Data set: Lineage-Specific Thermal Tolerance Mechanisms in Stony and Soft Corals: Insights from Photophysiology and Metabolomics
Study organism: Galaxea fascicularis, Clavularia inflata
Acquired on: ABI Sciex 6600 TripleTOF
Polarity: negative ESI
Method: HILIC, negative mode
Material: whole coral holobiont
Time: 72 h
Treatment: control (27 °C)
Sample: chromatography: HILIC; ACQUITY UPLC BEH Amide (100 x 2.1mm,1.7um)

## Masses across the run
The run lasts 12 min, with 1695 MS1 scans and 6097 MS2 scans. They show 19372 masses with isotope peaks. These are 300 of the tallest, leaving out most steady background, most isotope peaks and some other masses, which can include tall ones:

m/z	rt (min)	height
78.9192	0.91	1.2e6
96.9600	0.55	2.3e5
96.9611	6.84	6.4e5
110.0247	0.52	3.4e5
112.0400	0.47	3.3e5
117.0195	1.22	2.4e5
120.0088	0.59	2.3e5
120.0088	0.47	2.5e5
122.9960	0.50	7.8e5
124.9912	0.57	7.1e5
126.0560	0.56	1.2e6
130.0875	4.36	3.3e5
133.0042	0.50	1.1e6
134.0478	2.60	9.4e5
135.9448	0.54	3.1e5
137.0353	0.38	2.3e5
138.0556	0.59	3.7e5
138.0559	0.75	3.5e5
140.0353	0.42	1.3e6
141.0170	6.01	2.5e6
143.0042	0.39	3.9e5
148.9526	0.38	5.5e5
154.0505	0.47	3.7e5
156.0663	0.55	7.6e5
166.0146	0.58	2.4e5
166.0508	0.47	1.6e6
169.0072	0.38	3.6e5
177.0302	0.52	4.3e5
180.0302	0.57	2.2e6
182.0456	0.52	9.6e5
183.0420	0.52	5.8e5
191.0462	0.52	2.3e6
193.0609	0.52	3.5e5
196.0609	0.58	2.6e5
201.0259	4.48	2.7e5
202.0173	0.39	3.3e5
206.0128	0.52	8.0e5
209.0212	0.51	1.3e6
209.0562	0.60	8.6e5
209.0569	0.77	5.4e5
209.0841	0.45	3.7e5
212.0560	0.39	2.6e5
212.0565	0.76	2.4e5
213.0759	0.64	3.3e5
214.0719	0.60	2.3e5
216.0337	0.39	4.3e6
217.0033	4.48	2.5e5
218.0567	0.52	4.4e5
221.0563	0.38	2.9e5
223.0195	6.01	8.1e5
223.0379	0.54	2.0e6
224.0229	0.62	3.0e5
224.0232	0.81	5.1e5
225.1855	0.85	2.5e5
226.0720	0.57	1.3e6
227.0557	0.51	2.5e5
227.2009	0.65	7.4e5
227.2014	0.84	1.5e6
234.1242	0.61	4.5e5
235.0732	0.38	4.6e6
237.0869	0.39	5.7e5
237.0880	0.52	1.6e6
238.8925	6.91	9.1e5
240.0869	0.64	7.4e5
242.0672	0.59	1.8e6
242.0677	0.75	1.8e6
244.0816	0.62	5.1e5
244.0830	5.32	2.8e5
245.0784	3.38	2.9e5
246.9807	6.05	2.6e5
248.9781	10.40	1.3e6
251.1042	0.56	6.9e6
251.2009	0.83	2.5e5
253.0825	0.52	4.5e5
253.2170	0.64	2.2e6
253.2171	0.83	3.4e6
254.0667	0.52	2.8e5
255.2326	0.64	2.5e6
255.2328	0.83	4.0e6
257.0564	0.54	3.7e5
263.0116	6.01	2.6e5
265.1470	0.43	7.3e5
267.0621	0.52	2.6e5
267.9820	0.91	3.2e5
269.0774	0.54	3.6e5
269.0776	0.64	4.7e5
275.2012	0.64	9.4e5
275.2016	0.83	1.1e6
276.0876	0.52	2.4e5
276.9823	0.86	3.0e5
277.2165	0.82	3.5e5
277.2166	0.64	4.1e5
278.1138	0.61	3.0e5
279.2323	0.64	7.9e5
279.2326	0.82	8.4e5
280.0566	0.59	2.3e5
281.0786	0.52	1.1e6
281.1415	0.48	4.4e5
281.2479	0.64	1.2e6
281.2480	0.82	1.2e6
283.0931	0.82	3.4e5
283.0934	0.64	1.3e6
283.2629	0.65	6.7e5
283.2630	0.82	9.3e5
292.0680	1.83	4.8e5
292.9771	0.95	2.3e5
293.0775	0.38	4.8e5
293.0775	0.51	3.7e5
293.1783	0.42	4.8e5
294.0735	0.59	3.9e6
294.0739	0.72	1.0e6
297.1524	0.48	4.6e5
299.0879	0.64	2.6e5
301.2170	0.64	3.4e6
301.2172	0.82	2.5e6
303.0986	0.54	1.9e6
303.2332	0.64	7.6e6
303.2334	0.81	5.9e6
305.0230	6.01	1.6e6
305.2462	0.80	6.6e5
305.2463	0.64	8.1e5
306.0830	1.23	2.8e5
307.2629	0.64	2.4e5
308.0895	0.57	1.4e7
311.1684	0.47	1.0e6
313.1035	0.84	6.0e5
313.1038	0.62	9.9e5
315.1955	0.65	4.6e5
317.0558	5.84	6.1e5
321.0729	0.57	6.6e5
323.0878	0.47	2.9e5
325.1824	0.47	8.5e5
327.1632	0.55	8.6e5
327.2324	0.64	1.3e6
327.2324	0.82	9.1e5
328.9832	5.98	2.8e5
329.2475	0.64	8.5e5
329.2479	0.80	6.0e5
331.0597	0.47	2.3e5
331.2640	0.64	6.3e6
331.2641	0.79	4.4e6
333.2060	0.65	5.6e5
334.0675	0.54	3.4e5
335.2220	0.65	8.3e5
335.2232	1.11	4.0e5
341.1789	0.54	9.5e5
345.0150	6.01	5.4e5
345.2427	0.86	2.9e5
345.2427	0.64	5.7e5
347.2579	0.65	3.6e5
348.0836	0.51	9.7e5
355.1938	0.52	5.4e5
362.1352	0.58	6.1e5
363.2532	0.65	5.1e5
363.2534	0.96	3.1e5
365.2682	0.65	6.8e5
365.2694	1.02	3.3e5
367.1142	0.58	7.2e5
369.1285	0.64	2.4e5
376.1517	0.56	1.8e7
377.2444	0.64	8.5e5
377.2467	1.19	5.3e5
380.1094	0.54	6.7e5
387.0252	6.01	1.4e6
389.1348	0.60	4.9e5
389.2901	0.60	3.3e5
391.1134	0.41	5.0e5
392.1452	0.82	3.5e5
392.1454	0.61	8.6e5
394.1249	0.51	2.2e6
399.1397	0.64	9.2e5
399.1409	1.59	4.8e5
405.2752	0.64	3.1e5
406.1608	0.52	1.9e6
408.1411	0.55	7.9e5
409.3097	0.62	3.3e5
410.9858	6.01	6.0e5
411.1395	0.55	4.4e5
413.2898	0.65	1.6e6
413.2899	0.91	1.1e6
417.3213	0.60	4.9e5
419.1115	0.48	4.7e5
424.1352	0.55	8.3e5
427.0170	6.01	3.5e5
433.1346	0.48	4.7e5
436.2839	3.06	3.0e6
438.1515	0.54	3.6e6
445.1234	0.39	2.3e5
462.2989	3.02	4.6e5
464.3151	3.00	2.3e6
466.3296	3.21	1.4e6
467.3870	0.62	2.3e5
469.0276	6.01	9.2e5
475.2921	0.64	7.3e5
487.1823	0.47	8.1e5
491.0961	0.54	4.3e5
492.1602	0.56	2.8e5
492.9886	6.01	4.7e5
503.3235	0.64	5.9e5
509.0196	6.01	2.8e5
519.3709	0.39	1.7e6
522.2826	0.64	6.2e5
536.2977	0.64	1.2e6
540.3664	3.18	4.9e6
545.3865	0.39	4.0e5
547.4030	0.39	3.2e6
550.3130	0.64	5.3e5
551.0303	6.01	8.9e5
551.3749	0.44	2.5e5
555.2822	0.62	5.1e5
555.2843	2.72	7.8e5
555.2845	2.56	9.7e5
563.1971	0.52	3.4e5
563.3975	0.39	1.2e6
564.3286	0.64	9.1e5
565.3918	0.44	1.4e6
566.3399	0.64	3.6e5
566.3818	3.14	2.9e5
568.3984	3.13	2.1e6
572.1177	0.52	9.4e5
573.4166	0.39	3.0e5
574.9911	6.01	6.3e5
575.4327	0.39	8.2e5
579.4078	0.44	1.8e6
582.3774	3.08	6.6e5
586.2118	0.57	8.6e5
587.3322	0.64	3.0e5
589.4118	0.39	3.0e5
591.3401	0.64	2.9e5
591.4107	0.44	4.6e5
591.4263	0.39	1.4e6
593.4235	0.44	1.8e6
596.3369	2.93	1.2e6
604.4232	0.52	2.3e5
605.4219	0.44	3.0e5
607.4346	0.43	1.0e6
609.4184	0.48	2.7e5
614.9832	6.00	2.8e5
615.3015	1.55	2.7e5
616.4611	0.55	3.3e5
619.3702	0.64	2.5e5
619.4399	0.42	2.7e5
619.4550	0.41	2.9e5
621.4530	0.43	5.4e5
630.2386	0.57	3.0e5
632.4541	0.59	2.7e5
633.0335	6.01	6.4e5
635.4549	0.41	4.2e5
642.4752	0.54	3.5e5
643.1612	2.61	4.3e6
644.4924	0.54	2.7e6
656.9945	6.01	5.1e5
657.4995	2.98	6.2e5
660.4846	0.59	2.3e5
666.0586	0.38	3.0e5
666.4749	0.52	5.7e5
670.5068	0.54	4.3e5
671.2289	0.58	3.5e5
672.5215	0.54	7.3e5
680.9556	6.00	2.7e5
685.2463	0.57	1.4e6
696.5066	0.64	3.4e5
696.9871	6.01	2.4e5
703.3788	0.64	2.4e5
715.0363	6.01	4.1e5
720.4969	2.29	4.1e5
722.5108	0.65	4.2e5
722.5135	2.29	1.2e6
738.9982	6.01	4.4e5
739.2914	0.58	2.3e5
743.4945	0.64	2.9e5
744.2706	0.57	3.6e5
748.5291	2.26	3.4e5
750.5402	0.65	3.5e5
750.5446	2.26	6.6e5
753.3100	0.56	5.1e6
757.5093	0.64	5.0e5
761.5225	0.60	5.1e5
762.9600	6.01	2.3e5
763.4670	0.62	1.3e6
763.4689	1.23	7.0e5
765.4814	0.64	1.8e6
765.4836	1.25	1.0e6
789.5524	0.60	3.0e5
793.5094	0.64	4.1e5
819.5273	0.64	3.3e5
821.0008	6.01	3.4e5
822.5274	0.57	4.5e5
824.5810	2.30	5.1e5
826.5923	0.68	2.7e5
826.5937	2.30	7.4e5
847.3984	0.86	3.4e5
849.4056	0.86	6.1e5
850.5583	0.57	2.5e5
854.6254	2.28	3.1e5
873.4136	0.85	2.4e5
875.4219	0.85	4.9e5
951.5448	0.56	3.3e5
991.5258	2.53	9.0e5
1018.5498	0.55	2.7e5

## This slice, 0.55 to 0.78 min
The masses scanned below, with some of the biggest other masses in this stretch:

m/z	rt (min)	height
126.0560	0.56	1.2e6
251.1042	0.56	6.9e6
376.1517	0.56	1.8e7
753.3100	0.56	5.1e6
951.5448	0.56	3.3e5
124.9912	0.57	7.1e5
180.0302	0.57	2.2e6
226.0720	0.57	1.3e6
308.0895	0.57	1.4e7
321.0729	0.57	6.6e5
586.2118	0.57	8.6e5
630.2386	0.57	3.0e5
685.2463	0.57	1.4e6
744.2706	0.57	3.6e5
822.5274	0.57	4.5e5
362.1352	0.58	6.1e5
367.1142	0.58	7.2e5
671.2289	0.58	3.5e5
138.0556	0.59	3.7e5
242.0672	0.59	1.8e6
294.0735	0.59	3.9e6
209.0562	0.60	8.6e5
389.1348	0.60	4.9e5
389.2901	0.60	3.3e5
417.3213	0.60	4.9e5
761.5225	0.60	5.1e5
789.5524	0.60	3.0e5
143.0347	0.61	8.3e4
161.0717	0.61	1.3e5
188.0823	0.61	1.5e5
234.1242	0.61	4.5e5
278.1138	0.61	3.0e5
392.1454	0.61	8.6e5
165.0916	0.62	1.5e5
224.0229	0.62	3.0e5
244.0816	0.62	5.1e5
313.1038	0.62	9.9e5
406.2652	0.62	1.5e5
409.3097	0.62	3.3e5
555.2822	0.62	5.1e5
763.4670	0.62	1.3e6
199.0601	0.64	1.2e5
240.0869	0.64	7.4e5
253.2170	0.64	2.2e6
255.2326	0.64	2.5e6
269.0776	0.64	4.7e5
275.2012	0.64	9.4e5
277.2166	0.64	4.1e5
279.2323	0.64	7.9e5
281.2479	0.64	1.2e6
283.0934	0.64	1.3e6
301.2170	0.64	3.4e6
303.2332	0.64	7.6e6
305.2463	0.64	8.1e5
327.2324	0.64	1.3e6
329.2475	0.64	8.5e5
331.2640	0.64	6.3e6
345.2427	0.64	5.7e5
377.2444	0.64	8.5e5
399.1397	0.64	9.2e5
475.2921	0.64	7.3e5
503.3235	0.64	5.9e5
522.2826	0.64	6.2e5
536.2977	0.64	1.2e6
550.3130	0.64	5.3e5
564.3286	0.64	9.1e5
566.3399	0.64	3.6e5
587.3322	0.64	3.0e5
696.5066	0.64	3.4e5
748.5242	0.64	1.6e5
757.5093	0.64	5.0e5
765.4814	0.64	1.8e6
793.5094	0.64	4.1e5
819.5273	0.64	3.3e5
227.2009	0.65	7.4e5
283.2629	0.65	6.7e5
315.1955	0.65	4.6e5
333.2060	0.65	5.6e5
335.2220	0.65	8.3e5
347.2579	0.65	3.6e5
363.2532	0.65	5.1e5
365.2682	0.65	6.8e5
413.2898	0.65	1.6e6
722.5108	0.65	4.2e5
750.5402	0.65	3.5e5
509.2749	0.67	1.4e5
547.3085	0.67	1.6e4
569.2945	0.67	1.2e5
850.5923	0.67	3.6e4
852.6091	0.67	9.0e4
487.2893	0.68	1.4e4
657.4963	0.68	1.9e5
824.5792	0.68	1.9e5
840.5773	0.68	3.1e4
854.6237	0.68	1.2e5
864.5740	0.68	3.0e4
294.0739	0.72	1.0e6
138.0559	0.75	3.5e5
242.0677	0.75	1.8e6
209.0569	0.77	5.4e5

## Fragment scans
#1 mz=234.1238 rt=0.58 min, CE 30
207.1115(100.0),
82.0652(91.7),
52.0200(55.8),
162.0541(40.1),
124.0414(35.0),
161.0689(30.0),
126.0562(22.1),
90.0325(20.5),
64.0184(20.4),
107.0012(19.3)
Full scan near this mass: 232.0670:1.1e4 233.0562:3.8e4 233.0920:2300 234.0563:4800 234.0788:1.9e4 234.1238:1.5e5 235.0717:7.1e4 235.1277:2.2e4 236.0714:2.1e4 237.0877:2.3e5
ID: Ion C12H16N3O2-, likely [M-H]- of C12H17N3O2; structure open. Confidence 0.84.
Fragment ions:
  m/z 52.0200 C3H2N-
  m/z 64.0184 C4H2N-
  m/z 82.0652 C5H8N-
  m/z 124.0414 C6H6NO2-
  m/z 126.0562 C6H8NO2-
  m/z 162.0541 C9H8NO2-
  m/z 207.1115 C11H15N2O2-

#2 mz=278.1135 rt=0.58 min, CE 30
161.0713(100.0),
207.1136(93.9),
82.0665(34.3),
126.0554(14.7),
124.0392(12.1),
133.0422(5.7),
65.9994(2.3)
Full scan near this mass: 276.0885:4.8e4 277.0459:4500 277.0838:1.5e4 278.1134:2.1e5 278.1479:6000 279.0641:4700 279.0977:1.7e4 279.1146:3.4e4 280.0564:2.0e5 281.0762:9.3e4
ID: C13H16N3O4- fits the precursor's mass; [M-H]- of C13H17N3O4. Structure not assigned.
Fragment ions:
  m/z 82.0665 C5H8N-
  m/z 124.0392 C6H6NO2-
  m/z 126.0554 C6H8NO2-
  m/z 133.0422 C7H5N2O-
  m/z 161.0713 C9H9N2O-
  m/z 207.1136 C11H15N2O2-

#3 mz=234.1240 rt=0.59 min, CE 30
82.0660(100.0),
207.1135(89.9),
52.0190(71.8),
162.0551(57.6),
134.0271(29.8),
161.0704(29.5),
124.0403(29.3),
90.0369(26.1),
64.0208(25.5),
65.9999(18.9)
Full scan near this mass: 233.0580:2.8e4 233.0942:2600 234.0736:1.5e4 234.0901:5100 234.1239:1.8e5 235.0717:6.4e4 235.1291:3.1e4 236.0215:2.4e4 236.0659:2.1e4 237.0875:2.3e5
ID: Ion C12H16N3O2-, likely [M-H]- of C12H17N3O2; structure open. Confidence 0.83.
Fragment ions:
  m/z 52.0190 C3H2N-
  m/z 64.0208 C4H2N-
  m/z 65.9999 C3NO-
  m/z 82.0660 C5H8N-
  m/z 124.0403 C6H6NO2-
  m/z 161.0704 C9H9N2O-
  m/z 162.0551 C9H8NO2-
  m/z 207.1135 C11H15N2O2-

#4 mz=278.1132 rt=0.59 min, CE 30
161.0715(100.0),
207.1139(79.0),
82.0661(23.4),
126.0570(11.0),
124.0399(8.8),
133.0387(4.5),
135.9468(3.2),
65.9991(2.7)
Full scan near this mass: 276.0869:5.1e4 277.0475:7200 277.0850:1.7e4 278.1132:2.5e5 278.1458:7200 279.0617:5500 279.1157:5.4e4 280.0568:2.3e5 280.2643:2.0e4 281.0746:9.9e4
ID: Ranked ion formulas (unconfirmed): C13H16N3O4-, score 0.85. If right, neutral C13H17N3O4, [M-H]-. If C13H16N3O4-: assigned ions: 207.1139 C11H15N2O2-, 161.0715 C9H9N2O-, 126.0570 C6H8NO2-, 124.0399 C6H6NO2-, 82.0661 C5H8N-.

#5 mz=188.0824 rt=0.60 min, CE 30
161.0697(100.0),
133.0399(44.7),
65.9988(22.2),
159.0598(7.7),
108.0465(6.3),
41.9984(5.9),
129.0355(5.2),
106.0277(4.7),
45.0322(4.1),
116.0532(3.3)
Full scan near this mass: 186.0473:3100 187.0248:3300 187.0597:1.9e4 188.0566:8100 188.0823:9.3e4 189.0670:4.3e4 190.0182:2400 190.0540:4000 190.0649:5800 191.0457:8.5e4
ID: Best ion formula, uncertain: C10H10N3O-. Much of the strong signal is not assigned to this ion.

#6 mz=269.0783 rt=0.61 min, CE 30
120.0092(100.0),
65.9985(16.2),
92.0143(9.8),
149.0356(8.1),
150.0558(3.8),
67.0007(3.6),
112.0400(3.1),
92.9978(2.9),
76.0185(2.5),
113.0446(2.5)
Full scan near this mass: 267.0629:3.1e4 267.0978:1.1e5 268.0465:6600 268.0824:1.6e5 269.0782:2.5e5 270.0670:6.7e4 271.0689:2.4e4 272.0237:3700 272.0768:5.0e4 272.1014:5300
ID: The ion is C11H13N2O6-. A better scan would help confirm this. Confidence 0.95.
Fragment ions:
  m/z 65.9985 C3NO-
  m/z 149.0356 C7H5N2O2-

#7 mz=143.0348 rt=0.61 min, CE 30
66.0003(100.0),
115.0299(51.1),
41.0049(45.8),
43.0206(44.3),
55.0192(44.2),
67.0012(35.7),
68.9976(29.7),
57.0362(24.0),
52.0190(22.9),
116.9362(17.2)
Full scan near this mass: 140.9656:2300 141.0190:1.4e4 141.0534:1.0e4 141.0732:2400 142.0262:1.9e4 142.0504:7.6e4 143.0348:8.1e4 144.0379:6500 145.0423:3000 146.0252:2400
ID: Best ion formula, uncertain: C6H7O4-. Much of the strong signal is not assigned to this ion.

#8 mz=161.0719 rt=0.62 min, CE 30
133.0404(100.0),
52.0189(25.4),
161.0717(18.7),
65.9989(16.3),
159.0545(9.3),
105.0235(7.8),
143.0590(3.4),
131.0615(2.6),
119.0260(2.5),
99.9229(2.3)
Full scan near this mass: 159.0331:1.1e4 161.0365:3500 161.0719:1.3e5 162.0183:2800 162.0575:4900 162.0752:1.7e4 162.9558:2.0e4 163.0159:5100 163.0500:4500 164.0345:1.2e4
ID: Elutes with scan 2, which has this ion among its fragments, so it may be a piece broken off in the ion source. Going by this scan only: The ion is C9H9N2O-. Confidence 0.99.
Fragment ions:
  m/z 52.0189 C3H2N-
  m/z 65.9989 C3NO-
  m/z 133.0404 C7H5N2O-
  m/z 161.0717 precursor

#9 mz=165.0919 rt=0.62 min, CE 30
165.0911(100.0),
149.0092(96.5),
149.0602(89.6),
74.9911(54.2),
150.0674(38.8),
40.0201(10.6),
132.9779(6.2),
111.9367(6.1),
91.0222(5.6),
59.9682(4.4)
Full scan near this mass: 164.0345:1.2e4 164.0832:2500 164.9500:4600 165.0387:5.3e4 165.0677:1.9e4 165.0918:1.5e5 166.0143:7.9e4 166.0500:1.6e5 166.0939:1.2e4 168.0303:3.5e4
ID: Ion C10H13O2-, likely [M-H]- of C10H14O2; structure open.

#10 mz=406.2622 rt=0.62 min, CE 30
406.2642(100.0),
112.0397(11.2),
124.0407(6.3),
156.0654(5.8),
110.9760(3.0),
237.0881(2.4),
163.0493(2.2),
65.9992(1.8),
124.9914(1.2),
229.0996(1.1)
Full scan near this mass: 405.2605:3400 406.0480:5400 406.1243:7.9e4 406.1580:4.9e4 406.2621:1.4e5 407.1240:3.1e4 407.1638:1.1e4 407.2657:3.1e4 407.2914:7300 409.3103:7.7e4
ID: Ranked ion formulas (unconfirmed): C20H40NO5S-, score 0.63. If right, neutral C20H41NO5S, [M-H]-. If C20H40NO5S-: assigned ions: 156.0654 C7H10NO3-, 124.9914 C2H5O4S-, 124.0407 C6H6NO2-, 112.0397 C5H6NO2-, 110.9760 CH3O4S-, 65.9992 C3NO-.

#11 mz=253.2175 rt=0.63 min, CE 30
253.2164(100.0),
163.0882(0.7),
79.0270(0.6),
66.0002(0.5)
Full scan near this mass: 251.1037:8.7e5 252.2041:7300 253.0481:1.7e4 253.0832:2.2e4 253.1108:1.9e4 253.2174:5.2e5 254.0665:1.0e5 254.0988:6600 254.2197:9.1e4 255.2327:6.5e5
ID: Best ion formula, uncertain: C16H29O2-.

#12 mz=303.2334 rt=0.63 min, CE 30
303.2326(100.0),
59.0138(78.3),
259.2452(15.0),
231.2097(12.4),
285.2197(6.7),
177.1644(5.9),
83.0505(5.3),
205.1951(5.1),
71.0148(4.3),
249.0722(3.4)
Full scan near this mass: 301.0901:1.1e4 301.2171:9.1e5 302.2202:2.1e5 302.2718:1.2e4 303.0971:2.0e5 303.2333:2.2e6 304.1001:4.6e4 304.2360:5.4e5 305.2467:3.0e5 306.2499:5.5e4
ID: The ion is C20H31O2-. Confidence 1.00. Class: Fatty Acyls. May be an in-source fragment.
Fragment ions:
  m/z 59.0138 C2H3O2-
  m/z 71.0148 C3H3O2-
  m/z 83.0505 C5H7O-
  m/z 177.1644 C13H21-
  m/z 205.1951 C15H25-
  m/z 231.2097 C17H27-
  m/z 259.2452 C19H31-
  m/z 285.2197 C20H29O-
  m/z 303.2326 precursor

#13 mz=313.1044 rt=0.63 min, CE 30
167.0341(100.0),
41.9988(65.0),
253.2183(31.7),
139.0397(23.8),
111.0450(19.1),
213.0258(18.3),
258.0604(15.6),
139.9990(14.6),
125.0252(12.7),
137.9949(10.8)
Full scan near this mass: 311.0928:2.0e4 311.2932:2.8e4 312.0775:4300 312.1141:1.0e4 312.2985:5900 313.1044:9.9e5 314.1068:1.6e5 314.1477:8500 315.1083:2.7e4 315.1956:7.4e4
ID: Best ion formula, uncertain: C13H17N2O7-. Confidence 0.69.
Fragment ions:
  m/z 41.9988 CNO-
  m/z 111.0450 C6H7O2-
  m/z 125.0252 C6H5O3-
  m/z 139.0397 C7H7O3-
  m/z 167.0341 C8H7O4-
  m/z 258.0604 C10H12NO7-

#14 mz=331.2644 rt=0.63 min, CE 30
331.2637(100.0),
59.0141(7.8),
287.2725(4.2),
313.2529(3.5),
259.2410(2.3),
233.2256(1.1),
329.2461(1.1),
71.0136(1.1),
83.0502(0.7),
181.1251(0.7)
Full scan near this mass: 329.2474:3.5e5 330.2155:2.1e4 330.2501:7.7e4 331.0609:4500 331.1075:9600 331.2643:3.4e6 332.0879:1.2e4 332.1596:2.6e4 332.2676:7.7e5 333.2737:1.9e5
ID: A weak lead: FA 22:4, C22H36O2, [M-H]-. Confidence 0.55.
Fragment ions:
  m/z 59.0141 C2H3O2-
  m/z 71.0136 C3H3O2-
  m/z 83.0502 C5H7O-
  m/z 181.1251 C11H17O2-
  m/z 233.2256 C17H29-
  m/z 259.2410 C19H31-
  m/z 287.2725 C21H35-
  m/z 313.2529 C22H33O-
  m/z 331.2637 precursor

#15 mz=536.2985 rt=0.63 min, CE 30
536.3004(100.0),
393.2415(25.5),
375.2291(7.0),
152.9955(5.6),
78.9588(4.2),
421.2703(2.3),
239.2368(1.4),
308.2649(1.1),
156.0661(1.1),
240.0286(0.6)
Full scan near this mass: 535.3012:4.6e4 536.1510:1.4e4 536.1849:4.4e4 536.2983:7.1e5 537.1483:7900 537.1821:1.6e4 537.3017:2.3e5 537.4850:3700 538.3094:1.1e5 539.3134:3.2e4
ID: Ion C25H47NO9P-, likely [M-H]- of C25H48NO9P; structure open. Confidence 0.85.
Fragment ions:
  m/z 78.9588 O3P-
  m/z 152.9955 C3H6O5P-
  m/z 156.0661 C7H10NO3-
  m/z 239.2368 C16H31O-
  m/z 375.2291 C19H36O5P-
  m/z 393.2415 C19H38O6P-
  m/z 421.2703 C21H42O6P-
  m/z 536.3004 precursor

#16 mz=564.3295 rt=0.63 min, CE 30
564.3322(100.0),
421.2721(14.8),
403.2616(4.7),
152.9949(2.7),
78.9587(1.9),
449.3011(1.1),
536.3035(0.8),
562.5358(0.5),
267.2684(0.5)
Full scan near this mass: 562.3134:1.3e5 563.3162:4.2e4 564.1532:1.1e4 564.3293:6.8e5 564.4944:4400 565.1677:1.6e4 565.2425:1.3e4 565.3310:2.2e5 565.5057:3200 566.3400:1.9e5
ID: Ion C27H51NO9P-, likely [M-H]- of C27H52NO9P; structure open. Confidence 0.97.
Fragment ions:
  m/z 78.9587 O3P-
  m/z 152.9949 C3H6O5P-
  m/z 403.2616 C21H40O5P-
  m/z 421.2721 C21H42O6P-
  m/z 449.3011 C23H46O6P-
  m/z 536.3035 C25H47NO9P-
  m/z 564.3322 precursor

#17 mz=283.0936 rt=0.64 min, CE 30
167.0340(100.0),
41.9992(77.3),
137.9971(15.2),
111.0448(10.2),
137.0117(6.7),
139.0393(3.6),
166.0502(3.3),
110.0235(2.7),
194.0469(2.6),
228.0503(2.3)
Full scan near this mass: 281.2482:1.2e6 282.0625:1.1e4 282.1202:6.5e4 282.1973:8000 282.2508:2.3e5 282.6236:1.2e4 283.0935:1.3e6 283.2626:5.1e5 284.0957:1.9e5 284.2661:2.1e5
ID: Ion C12H15N2O6-, likely [M+HCOO]- of C11H14N2O4; structure open. Another ion of the same compound would help confirm this. Confidence 0.80.
Fragment ions:
  m/z 41.9992 CNO-
  m/z 111.0448 C6H7O2-
  m/z 167.0340 C8H7O4-

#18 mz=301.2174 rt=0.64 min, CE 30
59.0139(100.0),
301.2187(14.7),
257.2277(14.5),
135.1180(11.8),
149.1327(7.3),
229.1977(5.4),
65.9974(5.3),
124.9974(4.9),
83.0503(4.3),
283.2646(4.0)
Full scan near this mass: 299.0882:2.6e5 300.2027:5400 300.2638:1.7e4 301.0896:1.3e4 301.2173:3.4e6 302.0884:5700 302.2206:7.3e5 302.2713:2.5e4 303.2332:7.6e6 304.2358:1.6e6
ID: The ion is C20H29O2-. Confidence 1.00. Class: Fatty Acyls.
Fragment ions:
  m/z 59.0139 C2H3O2-
  m/z 83.0503 C5H7O-
  m/z 135.1180 C10H15-
  m/z 149.1327 C11H17-
  m/z 229.1977 C17H25-
  m/z 257.2277 C19H29-
  m/z 301.2187 precursor

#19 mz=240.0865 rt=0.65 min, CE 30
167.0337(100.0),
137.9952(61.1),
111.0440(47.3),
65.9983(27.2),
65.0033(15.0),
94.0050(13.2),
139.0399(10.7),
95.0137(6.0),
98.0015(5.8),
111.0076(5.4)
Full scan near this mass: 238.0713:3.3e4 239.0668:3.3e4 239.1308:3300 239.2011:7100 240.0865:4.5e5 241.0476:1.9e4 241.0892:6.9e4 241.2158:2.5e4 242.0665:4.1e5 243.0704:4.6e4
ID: Best ion formula, uncertain: C11H14NO5-. Confidence 0.51.
Fragment ions:
  m/z 65.0033 C4HO-
  m/z 65.9983 C3NO-
  m/z 95.0137 C5H3O2-
  m/z 111.0076 C5H3O3-
  m/z 111.0440 C6H7O2-
  m/z 139.0399 C7H7O3-
  m/z 167.0337 C8H7O4-

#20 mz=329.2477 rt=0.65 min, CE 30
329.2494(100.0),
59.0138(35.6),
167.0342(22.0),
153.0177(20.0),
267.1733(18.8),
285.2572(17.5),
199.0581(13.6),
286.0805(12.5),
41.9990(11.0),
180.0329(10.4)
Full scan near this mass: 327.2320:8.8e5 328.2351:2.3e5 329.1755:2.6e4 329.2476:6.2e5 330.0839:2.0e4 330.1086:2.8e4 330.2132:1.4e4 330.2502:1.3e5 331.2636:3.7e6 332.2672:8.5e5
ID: Best ion formula, uncertain: C22H33O2-.

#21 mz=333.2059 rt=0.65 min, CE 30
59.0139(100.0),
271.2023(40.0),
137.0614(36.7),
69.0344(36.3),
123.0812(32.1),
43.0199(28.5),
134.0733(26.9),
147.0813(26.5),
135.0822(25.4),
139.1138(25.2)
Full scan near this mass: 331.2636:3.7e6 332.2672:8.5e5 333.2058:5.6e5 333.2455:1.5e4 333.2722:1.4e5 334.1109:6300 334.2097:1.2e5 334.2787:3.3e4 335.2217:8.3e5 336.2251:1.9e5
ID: Ion C20H29O4-, likely [M-H]- of C20H30O4; structure open. Confidence 0.96.
Fragment ions:
  m/z 43.0199 C2H3O-
  m/z 59.0139 C2H3O2-
  m/z 69.0344 C4H5O-
  m/z 123.0812 C8H11O-
  m/z 135.0822 C9H11O-
  m/z 137.0614 C8H9O2-
  m/z 139.1138 C9H15O-
  m/z 147.0813 C10H11O-

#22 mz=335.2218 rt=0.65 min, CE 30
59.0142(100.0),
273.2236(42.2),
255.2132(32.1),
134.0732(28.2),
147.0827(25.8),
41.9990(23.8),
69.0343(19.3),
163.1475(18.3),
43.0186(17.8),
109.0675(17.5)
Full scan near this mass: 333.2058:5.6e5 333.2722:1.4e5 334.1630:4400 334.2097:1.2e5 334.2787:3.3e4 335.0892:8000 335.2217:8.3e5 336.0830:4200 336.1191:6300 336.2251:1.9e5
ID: A weak lead: FA 20:4;O2, C20H32O4, [M-H]-. Confidence 0.54.
Fragment ions:
  m/z 43.0186 C2H3O-
  m/z 59.0142 C2H3O2-
  m/z 69.0343 C4H5O-
  m/z 109.0675 C7H9O-
  m/z 147.0827 C10H11O-
  m/z 163.1475 C12H19-
  m/z 255.2132 C19H27-
  m/z 273.2236 C19H29O-

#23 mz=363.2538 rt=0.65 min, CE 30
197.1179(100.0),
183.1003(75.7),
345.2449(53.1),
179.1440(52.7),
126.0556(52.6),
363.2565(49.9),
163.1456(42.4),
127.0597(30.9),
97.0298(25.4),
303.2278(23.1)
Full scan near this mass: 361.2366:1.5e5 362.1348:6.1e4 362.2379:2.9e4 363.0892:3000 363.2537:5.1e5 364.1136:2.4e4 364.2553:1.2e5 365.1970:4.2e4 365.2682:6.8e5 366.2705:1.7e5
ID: Ion C22H35O4-, likely [M-H]- of C22H36O4; structure open. A better scan would help confirm this. Confidence 0.76.
Fragment ions:
  m/z 97.0298 C5H5O2-
  m/z 179.1440 C12H19O-
  m/z 197.1179 C11H17O3-
  m/z 345.2449 C22H33O3-
  m/z 363.2565 precursor

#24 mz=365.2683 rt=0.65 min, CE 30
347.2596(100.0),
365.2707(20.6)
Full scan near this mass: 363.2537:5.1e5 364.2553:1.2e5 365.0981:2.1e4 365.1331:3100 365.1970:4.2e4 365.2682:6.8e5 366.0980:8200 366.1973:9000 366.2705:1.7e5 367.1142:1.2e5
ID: Ion C22H37O4-, likely [M-H]- of C22H38O4; structure open. A better scan would help confirm this. Confidence 0.92.
Fragment ions:
  m/z 347.2596 C22H35O3-
  m/z 365.2707 precursor

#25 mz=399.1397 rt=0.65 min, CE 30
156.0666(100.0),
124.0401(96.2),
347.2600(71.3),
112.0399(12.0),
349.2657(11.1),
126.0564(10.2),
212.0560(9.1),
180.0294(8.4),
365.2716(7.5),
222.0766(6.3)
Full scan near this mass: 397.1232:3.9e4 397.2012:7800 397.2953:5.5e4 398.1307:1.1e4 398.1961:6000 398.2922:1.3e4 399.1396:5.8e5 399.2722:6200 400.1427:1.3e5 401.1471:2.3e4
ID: Reads as magnesium adduct ion (MgC16H25NO9-). Confidence 0.58.

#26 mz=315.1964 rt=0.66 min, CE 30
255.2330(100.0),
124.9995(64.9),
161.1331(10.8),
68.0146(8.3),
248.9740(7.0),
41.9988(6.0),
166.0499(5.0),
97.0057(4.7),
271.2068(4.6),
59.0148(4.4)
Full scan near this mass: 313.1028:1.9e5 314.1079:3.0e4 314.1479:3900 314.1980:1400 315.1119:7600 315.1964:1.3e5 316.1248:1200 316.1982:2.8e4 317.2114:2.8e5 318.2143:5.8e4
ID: The ion is C20H27O3-. Another ion of the same compound would help confirm this. Much of the strong signal is not assigned to this ion.

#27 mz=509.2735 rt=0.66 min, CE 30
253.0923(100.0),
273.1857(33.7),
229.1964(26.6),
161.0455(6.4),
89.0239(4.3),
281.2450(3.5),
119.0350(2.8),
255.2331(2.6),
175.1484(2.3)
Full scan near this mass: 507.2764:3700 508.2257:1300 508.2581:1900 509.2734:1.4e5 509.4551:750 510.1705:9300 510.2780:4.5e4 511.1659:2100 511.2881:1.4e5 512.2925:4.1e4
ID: Likely the lipid MGMG 18:5 (C27H42O9, [M-H]-). Confidence 0.80.
Fragment ions:
  m/z 89.0239 C3H5O3-
  m/z 161.0455 C6H9O5-
  m/z 229.1964 C17H25-
  m/z 253.0923 C9H17O8-
  m/z 273.1857 C18H25O2-

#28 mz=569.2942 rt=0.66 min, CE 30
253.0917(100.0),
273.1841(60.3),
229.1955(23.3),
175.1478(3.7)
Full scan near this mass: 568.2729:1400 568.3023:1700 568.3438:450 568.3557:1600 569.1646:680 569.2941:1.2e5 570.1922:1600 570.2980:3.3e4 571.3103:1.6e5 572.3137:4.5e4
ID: Comes out with scan 27, and together they fit one molecule, C27H42O9, as [M-H]- there and [M+CH3COO]- here. Going by this scan only: Best ion formula, uncertain: C27H46NaO11-. Another ion of the same compound would help confirm this. Confidence 0.70.
Fragment ions:
  m/z 253.0917 C9H17O8-

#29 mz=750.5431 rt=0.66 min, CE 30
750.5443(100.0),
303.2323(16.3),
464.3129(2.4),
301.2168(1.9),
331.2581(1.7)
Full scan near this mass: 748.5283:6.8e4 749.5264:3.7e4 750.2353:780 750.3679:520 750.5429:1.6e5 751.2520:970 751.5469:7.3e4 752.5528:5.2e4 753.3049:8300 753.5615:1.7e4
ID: [M-H]- of PE O-38:5, C43H78NO7P. Confidence 0.91.
Fragment ions:
  m/z 301.2168 C20H29O2-
  m/z 303.2323 C20H31O2-
  m/z 464.3129 C23H47NO6P-
  m/z 750.5443 precursor

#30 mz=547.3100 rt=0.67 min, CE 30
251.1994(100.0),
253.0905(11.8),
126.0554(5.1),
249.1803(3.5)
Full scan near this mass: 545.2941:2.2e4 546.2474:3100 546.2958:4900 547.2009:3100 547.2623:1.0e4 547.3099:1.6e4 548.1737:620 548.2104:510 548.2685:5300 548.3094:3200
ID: Best ion formula, uncertain: C27H47O11-. Confidence 0.72.
Fragment ions:
  m/z 251.1994 C16H27O2-
  m/z 253.0905 C9H17O8-

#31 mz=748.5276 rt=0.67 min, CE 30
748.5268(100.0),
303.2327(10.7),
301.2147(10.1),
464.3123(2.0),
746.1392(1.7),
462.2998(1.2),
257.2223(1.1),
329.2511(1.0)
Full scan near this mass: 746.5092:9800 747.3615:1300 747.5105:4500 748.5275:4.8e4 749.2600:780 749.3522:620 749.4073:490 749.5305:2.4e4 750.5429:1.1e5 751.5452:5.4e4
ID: The ion is C43H75NO7P-. Confidence 1.00.
Fragment ions:
  m/z 301.2147 C20H29O2-
  m/z 303.2327 C20H31O2-
  m/z 329.2511 C22H33O2-
  m/z 462.2998 C23H45NO6P-
  m/z 464.3123 C23H47NO6P-
  m/z 748.5268 precursor

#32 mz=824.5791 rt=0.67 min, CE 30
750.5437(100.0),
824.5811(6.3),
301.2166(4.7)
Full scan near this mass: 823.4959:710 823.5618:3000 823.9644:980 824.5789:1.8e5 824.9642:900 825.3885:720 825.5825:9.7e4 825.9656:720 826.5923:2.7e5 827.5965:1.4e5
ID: Ion C46H83NO9P-, likely [M+CH3COO]- of C44H80NO7P; structure open. Confidence 0.90. Class: Glycerophospholipids.
Fragment ions:
  m/z 301.2166 C20H29O2-
  m/z 824.5811 precursor

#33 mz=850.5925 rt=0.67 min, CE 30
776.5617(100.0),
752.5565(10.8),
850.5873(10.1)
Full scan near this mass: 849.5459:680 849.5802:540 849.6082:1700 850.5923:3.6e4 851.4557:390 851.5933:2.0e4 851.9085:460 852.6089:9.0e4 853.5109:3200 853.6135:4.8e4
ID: Likely the lipid PC O-38:6 (C46H82NO7P, [M+CH3COO]-). Confidence 0.85.
Fragment ions:
  m/z 752.5565 C43H79NO7P-
  m/z 850.5873 precursor

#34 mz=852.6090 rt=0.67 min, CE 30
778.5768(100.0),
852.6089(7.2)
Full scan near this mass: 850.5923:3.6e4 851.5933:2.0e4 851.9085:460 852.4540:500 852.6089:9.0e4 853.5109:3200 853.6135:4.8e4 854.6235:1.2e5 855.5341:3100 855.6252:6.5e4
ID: Best ion formula, uncertain: C48H87NO9P-. Confidence 0.64.

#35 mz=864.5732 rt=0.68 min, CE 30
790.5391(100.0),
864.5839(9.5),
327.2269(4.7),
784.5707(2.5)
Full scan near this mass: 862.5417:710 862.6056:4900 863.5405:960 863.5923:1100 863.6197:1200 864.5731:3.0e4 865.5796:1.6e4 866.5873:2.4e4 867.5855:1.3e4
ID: Likely the lipid PC 38:6 (C46H80NO8P, [M+CH3COO]-). Confidence 0.84.

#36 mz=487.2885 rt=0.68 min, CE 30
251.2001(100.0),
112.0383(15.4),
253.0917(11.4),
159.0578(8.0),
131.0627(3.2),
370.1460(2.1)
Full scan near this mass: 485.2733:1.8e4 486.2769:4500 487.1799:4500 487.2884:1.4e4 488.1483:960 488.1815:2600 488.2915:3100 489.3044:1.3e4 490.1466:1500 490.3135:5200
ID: Comes out with scan 30, and together they fit one molecule, C25H44O9, as [M+CH3COO]- there and [M-H]- here. The ion is then C25H43O9-.
Fragment ions:
  m/z 251.2001 C16H27O2-
  m/z 253.0917 C9H17O8-

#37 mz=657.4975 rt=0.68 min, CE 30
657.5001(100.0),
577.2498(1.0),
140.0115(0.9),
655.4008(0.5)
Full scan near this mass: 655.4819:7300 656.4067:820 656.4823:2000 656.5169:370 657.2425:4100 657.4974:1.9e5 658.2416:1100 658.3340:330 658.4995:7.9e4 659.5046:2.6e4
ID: Best ion formula, uncertain: C36H70N2O6P-. A better scan would help confirm this.

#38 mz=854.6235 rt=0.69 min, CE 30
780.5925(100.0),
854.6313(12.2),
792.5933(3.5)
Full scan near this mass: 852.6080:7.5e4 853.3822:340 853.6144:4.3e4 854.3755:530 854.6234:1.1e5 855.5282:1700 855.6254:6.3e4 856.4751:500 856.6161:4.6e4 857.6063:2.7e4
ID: Best ion formula, uncertain: C48H89NO9P-. Confidence 0.84.

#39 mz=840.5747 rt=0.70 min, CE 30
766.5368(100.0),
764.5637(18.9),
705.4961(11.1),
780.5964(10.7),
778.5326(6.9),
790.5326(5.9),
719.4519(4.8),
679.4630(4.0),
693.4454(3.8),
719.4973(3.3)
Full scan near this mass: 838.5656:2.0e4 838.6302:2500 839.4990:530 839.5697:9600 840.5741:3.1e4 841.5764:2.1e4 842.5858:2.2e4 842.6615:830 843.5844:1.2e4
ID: Likely the lipid PC O-36:5;O (C44H80NO8P, [M+CH3COO]-). A better scan would help confirm this. Confidence 0.76.
Fragment ions:
  m/z 766.5368 C43H77NO8P-
  m/z 778.5326 C44H77NO8P-
  m/z 790.5326 C45H77NO8P-

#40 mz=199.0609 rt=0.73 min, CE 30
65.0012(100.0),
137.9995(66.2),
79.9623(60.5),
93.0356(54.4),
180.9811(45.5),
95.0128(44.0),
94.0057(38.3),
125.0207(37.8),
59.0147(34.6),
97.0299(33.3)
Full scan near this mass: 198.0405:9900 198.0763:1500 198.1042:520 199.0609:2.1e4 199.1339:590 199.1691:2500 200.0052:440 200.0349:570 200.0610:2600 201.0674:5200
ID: Best ion formula, uncertain: C9H11O5-. Much of the strong signal is not assigned to this ion.

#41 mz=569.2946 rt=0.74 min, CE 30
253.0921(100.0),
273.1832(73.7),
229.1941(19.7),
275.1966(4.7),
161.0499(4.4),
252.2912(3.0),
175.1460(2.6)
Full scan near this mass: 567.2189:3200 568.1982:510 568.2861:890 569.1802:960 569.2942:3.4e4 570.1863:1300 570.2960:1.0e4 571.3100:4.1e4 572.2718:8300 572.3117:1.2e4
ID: Comes out with scan 27, and together they fit one molecule, C27H42O9, as [M-H]- there and [M+CH3COO]- here. A weak lead: MGMG 18:5, C27H42O9, [M+CH3COO]-. Confidence 0.57.
Fragment ions:
  m/z 229.1941 C17H25-
  m/z 253.0921 C9H17O8-
  m/z 273.1832 C18H25O2-

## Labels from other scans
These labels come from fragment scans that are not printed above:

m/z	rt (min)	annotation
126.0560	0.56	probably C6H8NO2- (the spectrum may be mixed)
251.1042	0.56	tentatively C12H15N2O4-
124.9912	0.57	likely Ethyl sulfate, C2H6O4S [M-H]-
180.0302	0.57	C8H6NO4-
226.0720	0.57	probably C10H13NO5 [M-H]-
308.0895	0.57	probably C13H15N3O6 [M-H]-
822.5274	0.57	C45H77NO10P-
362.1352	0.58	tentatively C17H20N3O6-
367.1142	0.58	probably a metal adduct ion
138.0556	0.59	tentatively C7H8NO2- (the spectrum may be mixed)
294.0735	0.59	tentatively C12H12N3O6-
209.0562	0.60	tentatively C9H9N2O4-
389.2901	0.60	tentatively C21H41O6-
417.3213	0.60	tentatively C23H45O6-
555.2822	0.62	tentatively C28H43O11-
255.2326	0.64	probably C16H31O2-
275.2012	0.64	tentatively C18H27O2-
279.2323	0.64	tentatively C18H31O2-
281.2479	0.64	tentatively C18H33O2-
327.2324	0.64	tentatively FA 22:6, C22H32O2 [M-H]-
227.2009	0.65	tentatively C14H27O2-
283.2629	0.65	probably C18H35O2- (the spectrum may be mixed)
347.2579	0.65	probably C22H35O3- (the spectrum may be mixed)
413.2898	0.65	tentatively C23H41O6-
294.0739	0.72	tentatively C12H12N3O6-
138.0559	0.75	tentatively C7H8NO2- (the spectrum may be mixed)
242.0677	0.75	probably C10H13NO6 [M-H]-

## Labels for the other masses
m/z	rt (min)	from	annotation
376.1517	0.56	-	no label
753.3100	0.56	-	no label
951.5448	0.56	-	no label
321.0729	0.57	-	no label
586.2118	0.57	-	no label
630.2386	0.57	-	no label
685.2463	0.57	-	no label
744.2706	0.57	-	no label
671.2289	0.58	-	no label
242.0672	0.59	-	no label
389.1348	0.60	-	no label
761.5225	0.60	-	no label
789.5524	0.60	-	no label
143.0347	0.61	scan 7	tentatively C6H7O4- (the spectrum may be mixed)
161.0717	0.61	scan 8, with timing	C9H9N2O-, probably an in-source fragment of the molecule that gives 278.1138 (C13H17N3O4)
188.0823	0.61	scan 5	tentatively C10H10N3O- (the spectrum may be mixed)
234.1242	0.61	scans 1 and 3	probably C12H17N3O2 [M-H]-
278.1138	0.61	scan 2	probably C13H17N3O4 [M-H]-
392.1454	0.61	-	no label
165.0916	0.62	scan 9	probably C10H14O2 [M-H]-
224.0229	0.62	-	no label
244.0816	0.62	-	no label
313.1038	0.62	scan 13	tentatively C13H17N2O7-
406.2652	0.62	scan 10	no label
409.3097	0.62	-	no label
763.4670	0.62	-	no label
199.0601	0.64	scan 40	tentatively C9H11O5- (the spectrum may be mixed)
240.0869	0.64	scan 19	tentatively C11H14NO5-
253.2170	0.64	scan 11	tentatively C16H29O2-
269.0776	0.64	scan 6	probably C11H13N2O6-
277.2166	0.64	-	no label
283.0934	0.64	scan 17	probably C11H14N2O4 [M+HCOO]-
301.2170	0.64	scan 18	C20H29O2-
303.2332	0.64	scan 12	C20H31O2-
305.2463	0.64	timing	probably [M+Na-2H]- of the molecule that gives 283.2629 (C18H36O2)
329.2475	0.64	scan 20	tentatively C22H33O2-
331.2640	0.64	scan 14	tentatively FA 22:4, C22H36O2 [M-H]-
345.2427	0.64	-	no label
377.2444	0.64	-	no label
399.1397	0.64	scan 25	probably a magnesium adduct ion
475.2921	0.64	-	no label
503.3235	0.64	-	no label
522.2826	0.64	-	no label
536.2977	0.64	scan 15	probably C25H48NO9P [M-H]-
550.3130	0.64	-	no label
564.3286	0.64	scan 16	probably C27H52NO9P [M-H]-
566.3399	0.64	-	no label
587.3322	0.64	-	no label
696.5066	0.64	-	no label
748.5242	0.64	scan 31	C43H75NO7P-
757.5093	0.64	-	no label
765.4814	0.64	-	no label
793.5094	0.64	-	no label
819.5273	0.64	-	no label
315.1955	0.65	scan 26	probably C20H27O3- (the spectrum may be mixed)
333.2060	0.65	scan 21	probably C20H30O4 [M-H]-
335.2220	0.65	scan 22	tentatively FA 20:4;O2, C20H32O4 [M-H]-
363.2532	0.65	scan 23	probably C22H36O4 [M-H]-
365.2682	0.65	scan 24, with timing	probably C22H38O4 [M-H]-, though it may just be [M-H+CH3COONa]- of the molecule that gives 283.2629 (C18H36O2)
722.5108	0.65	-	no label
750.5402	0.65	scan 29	PE O-38:5, C43H78NO7P [M-H]-
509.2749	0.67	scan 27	likely MGMG 18:5, C27H42O9 [M-H]-
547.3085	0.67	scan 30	tentatively C27H47O11-, which with 487.2893 fits [M+CH3COO]- of C25H44O9
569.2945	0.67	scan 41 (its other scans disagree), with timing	probably [M+CH3COO]- of the molecule that gives 509.2749 (likely MGMG 18:5)
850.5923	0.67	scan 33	likely PC O-38:6, C46H82NO7P [M+CH3COO]-
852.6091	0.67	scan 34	tentatively C48H87NO9P-
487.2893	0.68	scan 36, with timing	probably [M-H]- of the molecule that gives 547.3085 (tentatively C25H44O9)
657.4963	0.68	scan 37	tentatively C36H70N2O6P-
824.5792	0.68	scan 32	probably C44H80NO7P [M+CH3COO]-
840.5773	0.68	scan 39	likely PC O-36:5;O, C44H80NO8P [M+CH3COO]-
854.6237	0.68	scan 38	tentatively C48H89NO9P-
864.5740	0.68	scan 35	likely PC 38:6, C46H80NO8P [M+CH3COO]-
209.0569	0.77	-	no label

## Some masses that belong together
- At 0.61 min, 2 masses probably come from one molecule, C13H17N3O4: 278.1138 [M-H]- and 161.0717 fragment.
- At 0.65 min, 2 masses probably come from one molecule, C18H36O2: 283.2629 [M-H]- and 305.2463 [M+Na-2H]-.
- At 0.67 min, 2 masses probably come from one molecule, likely MGMG 18:5 (C27H42O9): 509.2749 [M-H]- and 569.2945 [M+CH3COO]-.
- At 0.67 min, 2 masses probably come from one molecule, C25H44O9: 547.3085 [M+CH3COO]- and 487.2893 [M-H]-.